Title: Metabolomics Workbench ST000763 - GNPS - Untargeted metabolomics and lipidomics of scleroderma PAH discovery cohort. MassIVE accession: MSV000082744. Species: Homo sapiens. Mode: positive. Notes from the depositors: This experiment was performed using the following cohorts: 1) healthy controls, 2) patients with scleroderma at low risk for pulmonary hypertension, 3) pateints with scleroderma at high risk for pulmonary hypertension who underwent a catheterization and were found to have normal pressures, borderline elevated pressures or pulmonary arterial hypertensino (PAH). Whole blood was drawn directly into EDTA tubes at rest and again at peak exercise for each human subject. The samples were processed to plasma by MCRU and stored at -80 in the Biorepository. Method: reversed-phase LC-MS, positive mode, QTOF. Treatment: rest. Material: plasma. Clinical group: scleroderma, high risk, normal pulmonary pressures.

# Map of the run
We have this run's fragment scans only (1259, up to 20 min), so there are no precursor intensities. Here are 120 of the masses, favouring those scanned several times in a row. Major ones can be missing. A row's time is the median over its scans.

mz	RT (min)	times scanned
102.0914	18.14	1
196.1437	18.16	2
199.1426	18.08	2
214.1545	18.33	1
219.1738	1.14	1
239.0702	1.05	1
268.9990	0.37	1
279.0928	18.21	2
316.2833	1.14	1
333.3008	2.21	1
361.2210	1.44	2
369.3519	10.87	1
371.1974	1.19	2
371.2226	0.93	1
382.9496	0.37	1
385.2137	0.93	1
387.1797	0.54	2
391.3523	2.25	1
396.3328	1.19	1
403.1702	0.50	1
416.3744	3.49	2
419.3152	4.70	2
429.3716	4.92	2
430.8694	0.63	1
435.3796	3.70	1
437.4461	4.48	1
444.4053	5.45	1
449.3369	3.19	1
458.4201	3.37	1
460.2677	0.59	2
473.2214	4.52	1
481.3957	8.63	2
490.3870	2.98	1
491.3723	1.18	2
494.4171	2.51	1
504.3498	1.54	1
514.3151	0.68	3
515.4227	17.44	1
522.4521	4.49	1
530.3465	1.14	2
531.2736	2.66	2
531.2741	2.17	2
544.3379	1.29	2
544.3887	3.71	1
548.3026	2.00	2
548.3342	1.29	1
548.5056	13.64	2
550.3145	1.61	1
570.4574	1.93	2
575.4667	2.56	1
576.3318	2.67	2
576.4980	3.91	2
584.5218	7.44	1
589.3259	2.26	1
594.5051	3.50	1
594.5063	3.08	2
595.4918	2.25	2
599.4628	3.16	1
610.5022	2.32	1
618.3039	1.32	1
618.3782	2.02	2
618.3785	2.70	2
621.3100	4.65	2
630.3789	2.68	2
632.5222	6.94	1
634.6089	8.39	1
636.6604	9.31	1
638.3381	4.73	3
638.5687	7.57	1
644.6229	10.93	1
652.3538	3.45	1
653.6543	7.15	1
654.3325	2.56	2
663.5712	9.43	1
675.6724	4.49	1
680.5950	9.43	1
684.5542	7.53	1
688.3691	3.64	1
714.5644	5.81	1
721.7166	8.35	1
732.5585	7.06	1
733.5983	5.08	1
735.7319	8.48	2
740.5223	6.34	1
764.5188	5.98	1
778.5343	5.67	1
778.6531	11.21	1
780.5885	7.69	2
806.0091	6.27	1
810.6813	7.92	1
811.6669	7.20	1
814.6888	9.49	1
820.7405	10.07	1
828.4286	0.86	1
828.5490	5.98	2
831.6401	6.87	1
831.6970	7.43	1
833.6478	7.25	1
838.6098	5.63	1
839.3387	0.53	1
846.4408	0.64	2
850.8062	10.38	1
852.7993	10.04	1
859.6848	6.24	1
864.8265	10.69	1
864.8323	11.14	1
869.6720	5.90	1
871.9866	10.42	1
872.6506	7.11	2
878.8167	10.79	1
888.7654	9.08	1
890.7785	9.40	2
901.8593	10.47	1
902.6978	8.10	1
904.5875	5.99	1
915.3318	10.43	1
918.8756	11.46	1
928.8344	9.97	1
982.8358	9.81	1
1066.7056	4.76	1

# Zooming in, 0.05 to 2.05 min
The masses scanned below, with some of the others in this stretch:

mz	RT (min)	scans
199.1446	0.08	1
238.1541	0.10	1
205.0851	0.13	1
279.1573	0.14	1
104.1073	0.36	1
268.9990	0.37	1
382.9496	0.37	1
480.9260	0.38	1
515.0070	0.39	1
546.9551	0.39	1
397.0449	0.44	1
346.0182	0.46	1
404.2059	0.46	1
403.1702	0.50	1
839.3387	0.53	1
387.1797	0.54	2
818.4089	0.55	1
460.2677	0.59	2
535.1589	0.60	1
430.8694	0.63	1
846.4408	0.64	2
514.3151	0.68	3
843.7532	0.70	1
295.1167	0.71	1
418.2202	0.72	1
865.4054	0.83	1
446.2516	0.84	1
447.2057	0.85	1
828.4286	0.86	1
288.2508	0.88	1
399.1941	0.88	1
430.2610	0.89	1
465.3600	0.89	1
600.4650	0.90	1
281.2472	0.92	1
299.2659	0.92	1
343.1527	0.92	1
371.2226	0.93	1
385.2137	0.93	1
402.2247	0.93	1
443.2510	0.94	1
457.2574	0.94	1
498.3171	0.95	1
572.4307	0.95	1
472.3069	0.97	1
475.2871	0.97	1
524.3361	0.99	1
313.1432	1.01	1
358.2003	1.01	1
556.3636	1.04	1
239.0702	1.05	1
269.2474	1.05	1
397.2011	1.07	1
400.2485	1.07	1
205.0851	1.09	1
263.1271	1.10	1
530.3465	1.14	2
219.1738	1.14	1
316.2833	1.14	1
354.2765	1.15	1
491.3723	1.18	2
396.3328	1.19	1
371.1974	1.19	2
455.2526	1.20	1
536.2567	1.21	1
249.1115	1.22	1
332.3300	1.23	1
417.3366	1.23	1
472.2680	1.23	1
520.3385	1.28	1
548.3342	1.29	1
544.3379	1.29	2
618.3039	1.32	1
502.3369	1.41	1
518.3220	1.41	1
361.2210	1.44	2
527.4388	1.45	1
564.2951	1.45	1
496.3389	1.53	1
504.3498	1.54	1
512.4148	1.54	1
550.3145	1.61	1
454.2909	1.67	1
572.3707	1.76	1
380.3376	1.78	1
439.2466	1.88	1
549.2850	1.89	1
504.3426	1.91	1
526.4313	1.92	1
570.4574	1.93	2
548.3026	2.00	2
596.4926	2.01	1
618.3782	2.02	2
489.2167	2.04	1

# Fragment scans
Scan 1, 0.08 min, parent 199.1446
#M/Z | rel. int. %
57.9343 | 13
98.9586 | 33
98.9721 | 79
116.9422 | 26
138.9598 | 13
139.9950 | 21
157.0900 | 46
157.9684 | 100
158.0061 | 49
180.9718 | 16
Best ion formula, uncertain: C10H19N2O2+. The call may need more than this one scan. Much of the strong signal is not assigned to this ion.

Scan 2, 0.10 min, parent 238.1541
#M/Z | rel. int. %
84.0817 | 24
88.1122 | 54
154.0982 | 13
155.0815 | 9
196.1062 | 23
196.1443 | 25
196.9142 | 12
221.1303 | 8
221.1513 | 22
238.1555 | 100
Best ion formula, uncertain: C12H20N3O2+. This ion alone may not settle the call.
Peaks:
  84.0817: C5H10N+
  88.1122: C5H14N+
  154.0982: C7H12N3O+ loss of C5H8O
  155.0815: C7H11N2O2+ loss of C5H9N
  196.1443: C10H18N3O+ loss of C2H2O
  221.1513: C12H19N3O+•
  238.1555: C12H20N3O2+ precursor

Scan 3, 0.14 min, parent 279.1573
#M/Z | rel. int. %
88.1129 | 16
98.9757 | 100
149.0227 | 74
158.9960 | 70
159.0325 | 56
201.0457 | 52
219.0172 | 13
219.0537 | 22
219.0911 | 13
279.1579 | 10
Reads as calcium adduct ion (CaC10H27N2O4+).

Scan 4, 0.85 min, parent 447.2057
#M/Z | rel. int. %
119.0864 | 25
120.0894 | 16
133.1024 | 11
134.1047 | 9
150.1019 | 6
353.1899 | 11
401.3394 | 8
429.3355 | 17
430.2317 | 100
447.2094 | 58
Low-mass fragments fit 150.1019 C8H12N3+, 119.0864 C9H11+.

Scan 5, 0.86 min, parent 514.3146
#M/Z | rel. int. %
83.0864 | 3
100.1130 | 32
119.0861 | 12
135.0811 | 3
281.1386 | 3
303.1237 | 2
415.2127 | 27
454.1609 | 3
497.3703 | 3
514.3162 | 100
Low-mass fragments fit 135.0811 C9H11O+, 119.0861 C9H11+, 100.1130 C6H14N+, 83.0864 C6H11+. Ranked ion formulas (unconfirmed): C30H44NO6+, score 0.24.

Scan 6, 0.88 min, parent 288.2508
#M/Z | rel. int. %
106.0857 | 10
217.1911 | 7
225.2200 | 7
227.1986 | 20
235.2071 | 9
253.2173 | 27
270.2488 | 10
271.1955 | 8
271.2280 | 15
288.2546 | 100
Best ion formula, uncertain: C16H34NO3+. A better scan would help confirm this.
Peaks:
  225.2200: C15H29O+ loss of CH5NO2
  235.2071: C16H27O+ loss of 2 H2O + NH3
  253.2173: C16H29O2+ loss of H2O + NH3
  271.2280: C16H31O3+ loss of NH3
  288.2546: C16H34NO3+ precursor

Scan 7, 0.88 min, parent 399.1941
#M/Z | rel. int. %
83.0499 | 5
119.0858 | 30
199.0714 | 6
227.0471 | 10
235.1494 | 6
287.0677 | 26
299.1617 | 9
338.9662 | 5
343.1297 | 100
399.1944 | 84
Low-mass fragments fit 119.0858 C9H11+, 83.0499 C5H7O+. Ranked ion formulas (unconfirmed): C19H31N2O5S+, score 0.18.

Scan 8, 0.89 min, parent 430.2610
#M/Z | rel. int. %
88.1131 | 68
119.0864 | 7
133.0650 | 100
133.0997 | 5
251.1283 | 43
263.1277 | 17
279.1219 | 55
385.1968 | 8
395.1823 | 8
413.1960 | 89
Low-mass fragments fit 119.0864 C9H11+, 88.1131 C5H14N+.

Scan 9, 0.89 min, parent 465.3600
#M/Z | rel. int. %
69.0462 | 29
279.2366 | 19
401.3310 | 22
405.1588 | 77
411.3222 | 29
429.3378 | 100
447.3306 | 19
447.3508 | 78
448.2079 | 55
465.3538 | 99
Best ion formula, uncertain: C28H49O5+. A better scan would help confirm this.

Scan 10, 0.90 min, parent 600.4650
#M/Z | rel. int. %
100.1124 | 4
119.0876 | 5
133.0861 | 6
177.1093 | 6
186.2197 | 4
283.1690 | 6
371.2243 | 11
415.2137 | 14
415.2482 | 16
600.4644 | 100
Best ion formula, uncertain: C30H66NO10+.

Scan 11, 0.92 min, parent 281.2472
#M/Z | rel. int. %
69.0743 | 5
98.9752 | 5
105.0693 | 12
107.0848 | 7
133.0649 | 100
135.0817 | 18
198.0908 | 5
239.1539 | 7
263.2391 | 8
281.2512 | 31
Composition C18H33O2+; not identified further. A better scan would help confirm this.

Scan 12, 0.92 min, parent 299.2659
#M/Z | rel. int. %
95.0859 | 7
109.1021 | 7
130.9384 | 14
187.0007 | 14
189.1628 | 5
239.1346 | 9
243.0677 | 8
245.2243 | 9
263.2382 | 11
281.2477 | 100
Low-mass fragments fit 95.0859 C7H11+.

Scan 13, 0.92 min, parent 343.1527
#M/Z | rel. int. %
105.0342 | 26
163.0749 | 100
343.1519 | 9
Tentatively Di(propylene glycol) dibenzoate, CC(COCC(C)OC(=O)c1ccccc1)OC(=O)c1ccccc1 (C20H22O5, [M+H]+). Class: Benzene and substituted derivatives.
Peaks:
  105.0342: C7H5O+
  163.0749: C10H11O2+
  343.1519: C20H23O5+ precursor
Candidates for C20H22O5 [M+H]+, with the chance of each:
  0.69 Di(propylene glycol) dibenzoate, CC(COCC(C)OC(=O)c1ccccc1)OC(=O)c1ccccc1
  0.09 2-(2-benzoyloxypropoxy)propyl benzoate, CC(COC(=O)c1ccccc1)OCC(C)OC(=O)c1ccccc1
  0.08 3-(3-benzoyloxypropoxy)propyl benzoate, O=C(OCCCOCCCOC(=O)c1ccccc1)c1ccccc1
  0.08 2-(1-benzoyloxypropan-2-yloxy)propyl benzoate, CC(COC(=O)c1ccccc1)OC(C)COC(=O)c1ccccc1
  0.06 none of these

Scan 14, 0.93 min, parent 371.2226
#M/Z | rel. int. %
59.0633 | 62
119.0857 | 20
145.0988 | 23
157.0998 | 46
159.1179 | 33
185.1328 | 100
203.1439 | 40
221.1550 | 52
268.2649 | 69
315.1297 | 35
Low-mass fragments fit 159.1179 C12H15+, 119.0857 C9H11+.

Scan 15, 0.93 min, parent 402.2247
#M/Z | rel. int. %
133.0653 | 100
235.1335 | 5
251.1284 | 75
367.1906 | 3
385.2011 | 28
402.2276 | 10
Best ion formula, uncertain: C23H32NO5+.
Peaks:
  133.0653: C9H9O+
  235.1335: C14H19O3+
  251.1284: C14H19O4+
  385.2011: C23H29O5+ loss of NH3
  402.2276: C23H32NO5+ precursor

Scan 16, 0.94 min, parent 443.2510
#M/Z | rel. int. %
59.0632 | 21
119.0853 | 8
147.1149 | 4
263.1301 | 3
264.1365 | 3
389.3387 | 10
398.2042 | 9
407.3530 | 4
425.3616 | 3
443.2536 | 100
Low-mass fragments fit 119.0853 C9H11+.

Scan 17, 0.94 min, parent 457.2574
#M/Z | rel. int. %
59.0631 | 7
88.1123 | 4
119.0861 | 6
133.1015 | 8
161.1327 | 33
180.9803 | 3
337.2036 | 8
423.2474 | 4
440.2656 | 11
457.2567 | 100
Low-mass fragments fit 161.1327 C12H17+, 133.1015 C10H13+, 119.0861 C9H11+, 88.1123 C5H14N+.

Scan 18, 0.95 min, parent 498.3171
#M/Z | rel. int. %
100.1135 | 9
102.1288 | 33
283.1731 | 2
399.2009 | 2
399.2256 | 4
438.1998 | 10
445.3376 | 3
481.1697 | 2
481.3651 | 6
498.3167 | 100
Low-mass fragments fit 102.1288 C6H16N+.

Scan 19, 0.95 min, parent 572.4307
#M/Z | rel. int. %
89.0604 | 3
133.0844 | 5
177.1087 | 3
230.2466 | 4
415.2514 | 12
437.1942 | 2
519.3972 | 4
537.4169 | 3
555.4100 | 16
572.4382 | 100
Low-mass fragments fit 89.0604 C4H9O2+.

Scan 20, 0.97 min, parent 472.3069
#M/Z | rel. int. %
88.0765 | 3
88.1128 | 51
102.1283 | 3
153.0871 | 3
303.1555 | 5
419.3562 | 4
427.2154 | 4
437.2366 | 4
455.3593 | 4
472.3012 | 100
Low-mass fragments fit 102.1283 C6H16N+, 88.1128 C5H14N+, 88.0765 C4H10NO+.

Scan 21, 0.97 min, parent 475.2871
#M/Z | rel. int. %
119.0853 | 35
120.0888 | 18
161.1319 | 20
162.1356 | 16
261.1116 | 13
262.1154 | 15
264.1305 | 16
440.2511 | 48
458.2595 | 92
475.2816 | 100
Mass differences fit NH3 to 458.2595, H2O + NH3 to 440.2511. Low-mass fragments fit 161.1319 C12H17+, 119.0853 C9H11+. Ranked ion formulas (unconfirmed): C23H40N4NaO5+, score 0.11.

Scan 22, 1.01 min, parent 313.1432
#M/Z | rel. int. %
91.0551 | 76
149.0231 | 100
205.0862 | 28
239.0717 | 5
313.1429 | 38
Likely Benzyl butyl phthalate, CCCCOC(=O)c1ccccc1C(=O)OCc1ccccc1 or a close isomer (C19H20O4, [M+H]+). Class: Benzene and substituted derivatives.
Peaks:
  91.0551: C7H7+
  149.0231: C8H5O3+
  205.0862: C12H13O3+
  239.0717: C15H11O3+ loss of C4H10O
  313.1429: C19H21O4+ precursor
Candidates for C19H20O4 [M+H]+, with the chance of each:
  0.45 Benzyl butyl phthalate, CCCCOC(=O)c1ccccc1C(=O)OCc1ccccc1
  0.55 none of these

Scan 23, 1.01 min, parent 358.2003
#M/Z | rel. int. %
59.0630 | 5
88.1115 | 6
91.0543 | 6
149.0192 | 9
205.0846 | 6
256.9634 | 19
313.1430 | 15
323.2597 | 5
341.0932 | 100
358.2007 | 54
Best ion formula, uncertain: C21H28NO4+. The call may need more than this one scan. Much of the strong signal is not assigned to this ion.

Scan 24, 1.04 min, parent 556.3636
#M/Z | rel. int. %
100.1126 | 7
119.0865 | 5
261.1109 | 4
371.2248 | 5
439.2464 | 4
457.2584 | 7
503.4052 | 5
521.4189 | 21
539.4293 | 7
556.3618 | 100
Best ion formula, uncertain: C33H50NO6+. The call may need more than this one scan.

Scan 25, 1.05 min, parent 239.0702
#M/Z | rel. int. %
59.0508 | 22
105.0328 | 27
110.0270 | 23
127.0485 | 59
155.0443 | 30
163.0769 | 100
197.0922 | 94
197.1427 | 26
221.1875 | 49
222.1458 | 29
Mass differences fit C5H7NO3 to 110.0270.

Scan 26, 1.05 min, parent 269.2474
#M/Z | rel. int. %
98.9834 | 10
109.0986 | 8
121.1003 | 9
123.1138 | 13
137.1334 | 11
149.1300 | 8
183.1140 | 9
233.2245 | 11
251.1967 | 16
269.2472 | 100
Low-mass fragments fit 137.1334 C10H17+.

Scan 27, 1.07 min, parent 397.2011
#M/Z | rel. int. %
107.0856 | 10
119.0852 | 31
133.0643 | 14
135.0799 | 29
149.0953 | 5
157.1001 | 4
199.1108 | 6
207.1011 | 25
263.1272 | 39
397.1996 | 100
Best ion formula, uncertain: C24H29O5+.
Peaks:
  107.0856: C8H11+
  119.0852: C9H11+
  133.0643: C9H9O+
  135.0799: C9H11O+
  149.0953: C10H13O+
  157.1001: C12H13+
  199.1108: C14H15O+
  207.1011: C12H15O3+
  263.1272: C15H19O4+
  397.1996: C24H29O5+ precursor
Candidates for C24H30O6 [M+H-H2O]+, with the chance of each:
  0.10 Dimethyldibenzylidene sorbitol, Cc1ccc(C2OC3COC(c4ccc(C)c(C)c4)OC3C(C(O)CO)O2)cc1C
  0.03 Cc1cc(C)cc(C2OC3COC(c4cc(C)cc(C)c4)OC3C(C(O)CO)O2)c1
  0.87 none of these

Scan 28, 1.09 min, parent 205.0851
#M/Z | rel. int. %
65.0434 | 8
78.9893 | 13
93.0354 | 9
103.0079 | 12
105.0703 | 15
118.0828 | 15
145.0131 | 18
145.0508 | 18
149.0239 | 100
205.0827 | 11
C12H13O3+; most likely C12H12O3 as [M+H]+. No structure assigned.
Peaks:
  105.0703: C8H9+
  149.0239: C8H5O3+ loss of C4H8
Candidates for C12H14O4 [M+H-H2O]+, with the chance of each:
  0.14 Diethyl phthalate, CCOC(=O)c1ccccc1C(=O)OCC
  0.07 Monobutyl phthalate, CCCCOC(=O)c1ccccc1C(=O)O
  0.79 none of these

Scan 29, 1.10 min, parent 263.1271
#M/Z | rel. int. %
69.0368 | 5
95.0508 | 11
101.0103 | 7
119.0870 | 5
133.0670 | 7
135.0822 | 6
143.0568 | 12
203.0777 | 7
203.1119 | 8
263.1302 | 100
Not annotated.

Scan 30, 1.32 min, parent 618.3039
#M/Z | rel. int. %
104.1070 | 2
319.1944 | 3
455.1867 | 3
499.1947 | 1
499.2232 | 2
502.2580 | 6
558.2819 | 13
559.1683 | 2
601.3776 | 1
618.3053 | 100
Mass differences fit C2H4O2 to 558.2819. Low-mass fragments fit 104.1070 C5H14NO+.

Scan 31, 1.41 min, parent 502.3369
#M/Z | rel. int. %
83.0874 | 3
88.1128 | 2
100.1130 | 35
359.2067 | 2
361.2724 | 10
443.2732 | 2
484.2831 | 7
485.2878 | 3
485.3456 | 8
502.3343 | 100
Best ion formula, uncertain: C26H48NO8+. The call may need more than this one scan.
Peaks:
  359.2067: C18H31O7+
  361.2724: C23H37O3+
  502.3343: C26H48NO8+ precursor

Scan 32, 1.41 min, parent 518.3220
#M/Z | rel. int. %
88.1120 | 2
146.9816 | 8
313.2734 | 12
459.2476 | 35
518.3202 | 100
Tentatively the lipid LPC 16:0 (C24H50NO7P, [M+Na]+).
Peaks:
  88.1120: C5H14N+
  146.9816: C2H5NaO4P+
  313.2734: C19H37O3+
  459.2476: C21H41NaO7P+ loss of C3H9N
  518.3202: C24H50NNaO7P+ precursor

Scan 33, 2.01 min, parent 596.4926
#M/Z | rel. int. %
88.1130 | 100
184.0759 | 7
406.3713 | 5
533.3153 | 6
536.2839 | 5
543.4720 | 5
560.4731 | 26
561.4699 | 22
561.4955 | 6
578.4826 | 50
Mass differences fit H2O to 578.4826, 2 H2O to 560.4731. Low-mass fragments fit 88.1130 C5H14N+.

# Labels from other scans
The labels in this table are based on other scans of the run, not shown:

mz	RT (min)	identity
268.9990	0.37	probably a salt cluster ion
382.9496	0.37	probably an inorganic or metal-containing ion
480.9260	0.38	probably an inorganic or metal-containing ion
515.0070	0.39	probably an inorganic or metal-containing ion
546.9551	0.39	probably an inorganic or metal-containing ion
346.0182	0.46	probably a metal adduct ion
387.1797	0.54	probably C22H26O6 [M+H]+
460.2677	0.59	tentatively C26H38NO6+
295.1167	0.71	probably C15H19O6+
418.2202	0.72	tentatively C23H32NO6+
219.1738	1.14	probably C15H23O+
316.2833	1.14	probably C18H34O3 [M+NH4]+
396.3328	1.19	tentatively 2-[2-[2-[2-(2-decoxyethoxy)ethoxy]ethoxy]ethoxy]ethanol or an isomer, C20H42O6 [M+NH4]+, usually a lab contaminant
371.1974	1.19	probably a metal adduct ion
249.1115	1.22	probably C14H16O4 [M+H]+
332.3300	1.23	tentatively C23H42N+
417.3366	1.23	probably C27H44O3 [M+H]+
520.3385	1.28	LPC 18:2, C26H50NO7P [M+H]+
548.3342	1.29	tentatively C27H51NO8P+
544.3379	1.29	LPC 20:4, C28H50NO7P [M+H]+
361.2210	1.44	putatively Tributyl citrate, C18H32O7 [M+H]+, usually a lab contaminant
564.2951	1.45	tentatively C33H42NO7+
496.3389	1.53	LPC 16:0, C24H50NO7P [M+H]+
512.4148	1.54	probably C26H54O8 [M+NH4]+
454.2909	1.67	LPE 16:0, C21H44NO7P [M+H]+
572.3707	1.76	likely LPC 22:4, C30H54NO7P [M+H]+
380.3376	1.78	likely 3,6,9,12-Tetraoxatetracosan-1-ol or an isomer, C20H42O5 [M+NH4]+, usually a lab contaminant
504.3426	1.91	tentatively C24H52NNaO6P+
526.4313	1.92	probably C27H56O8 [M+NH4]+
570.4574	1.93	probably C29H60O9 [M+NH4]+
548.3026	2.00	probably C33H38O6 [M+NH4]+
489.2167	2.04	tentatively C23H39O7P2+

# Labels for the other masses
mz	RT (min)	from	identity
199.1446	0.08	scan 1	tentatively C10H19N2O2+ (the spectrum may be mixed)
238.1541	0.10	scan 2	tentatively C12H20N3O2+
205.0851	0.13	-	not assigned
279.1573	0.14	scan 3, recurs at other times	probably a calcium adduct ion (perhaps background, or a peak's tail)
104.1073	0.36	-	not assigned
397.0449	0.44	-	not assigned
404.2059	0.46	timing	probably [M+NH4]+ of the molecule that gives 387.1797 (C22H26O6)
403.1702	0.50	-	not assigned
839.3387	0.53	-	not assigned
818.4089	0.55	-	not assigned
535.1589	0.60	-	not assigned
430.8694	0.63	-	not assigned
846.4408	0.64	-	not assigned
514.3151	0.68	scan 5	not assigned
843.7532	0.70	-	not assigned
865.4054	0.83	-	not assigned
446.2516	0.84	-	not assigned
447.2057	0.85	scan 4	not assigned
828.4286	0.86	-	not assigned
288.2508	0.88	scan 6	tentatively C16H34NO3+
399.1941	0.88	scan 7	not assigned
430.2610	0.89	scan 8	not assigned
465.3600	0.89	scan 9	tentatively C28H49O5+
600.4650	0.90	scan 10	tentatively C30H66NO10+
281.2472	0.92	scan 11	probably C18H33O2+
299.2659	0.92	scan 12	not assigned
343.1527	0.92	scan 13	tentatively Di(propylene glycol) dibenzoate, C20H22O5 [M+H]+, usually a lab contaminant
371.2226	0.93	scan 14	not assigned
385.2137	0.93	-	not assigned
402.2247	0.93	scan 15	tentatively C23H32NO5+
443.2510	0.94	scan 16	not assigned
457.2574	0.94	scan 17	not assigned
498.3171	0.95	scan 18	not assigned
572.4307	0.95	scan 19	not assigned
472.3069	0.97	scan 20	not assigned
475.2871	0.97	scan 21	not assigned
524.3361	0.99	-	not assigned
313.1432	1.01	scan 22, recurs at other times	likely Benzyl butyl phthalate or an isomer, C19H20O4 [M+H]+, usually a lab contaminant (perhaps background, or a peak's tail)
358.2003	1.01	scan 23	tentatively C21H28NO4+ (the spectrum may be mixed)
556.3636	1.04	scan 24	tentatively C33H50NO6+
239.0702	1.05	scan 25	not assigned
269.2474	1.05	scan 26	not assigned
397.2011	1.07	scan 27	tentatively C24H29O5+
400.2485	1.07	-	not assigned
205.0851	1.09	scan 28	probably C12H12O3 [M+H]+
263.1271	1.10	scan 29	not assigned
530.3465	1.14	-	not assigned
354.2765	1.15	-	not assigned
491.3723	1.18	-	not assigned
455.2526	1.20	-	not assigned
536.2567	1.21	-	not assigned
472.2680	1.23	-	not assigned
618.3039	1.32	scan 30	not assigned
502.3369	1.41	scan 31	tentatively C26H48NO8+
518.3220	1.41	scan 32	tentatively LPC 16:0, C24H50NO7P [M+Na]+
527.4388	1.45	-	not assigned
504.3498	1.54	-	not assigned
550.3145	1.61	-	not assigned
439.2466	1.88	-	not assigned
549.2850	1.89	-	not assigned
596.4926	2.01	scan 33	not assigned
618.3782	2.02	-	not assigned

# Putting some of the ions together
- At 0.54 min, 2 masses probably come from one molecule, C22H26O6: 387.1797 [M+H]+ and 404.2059 [M+NH4]+.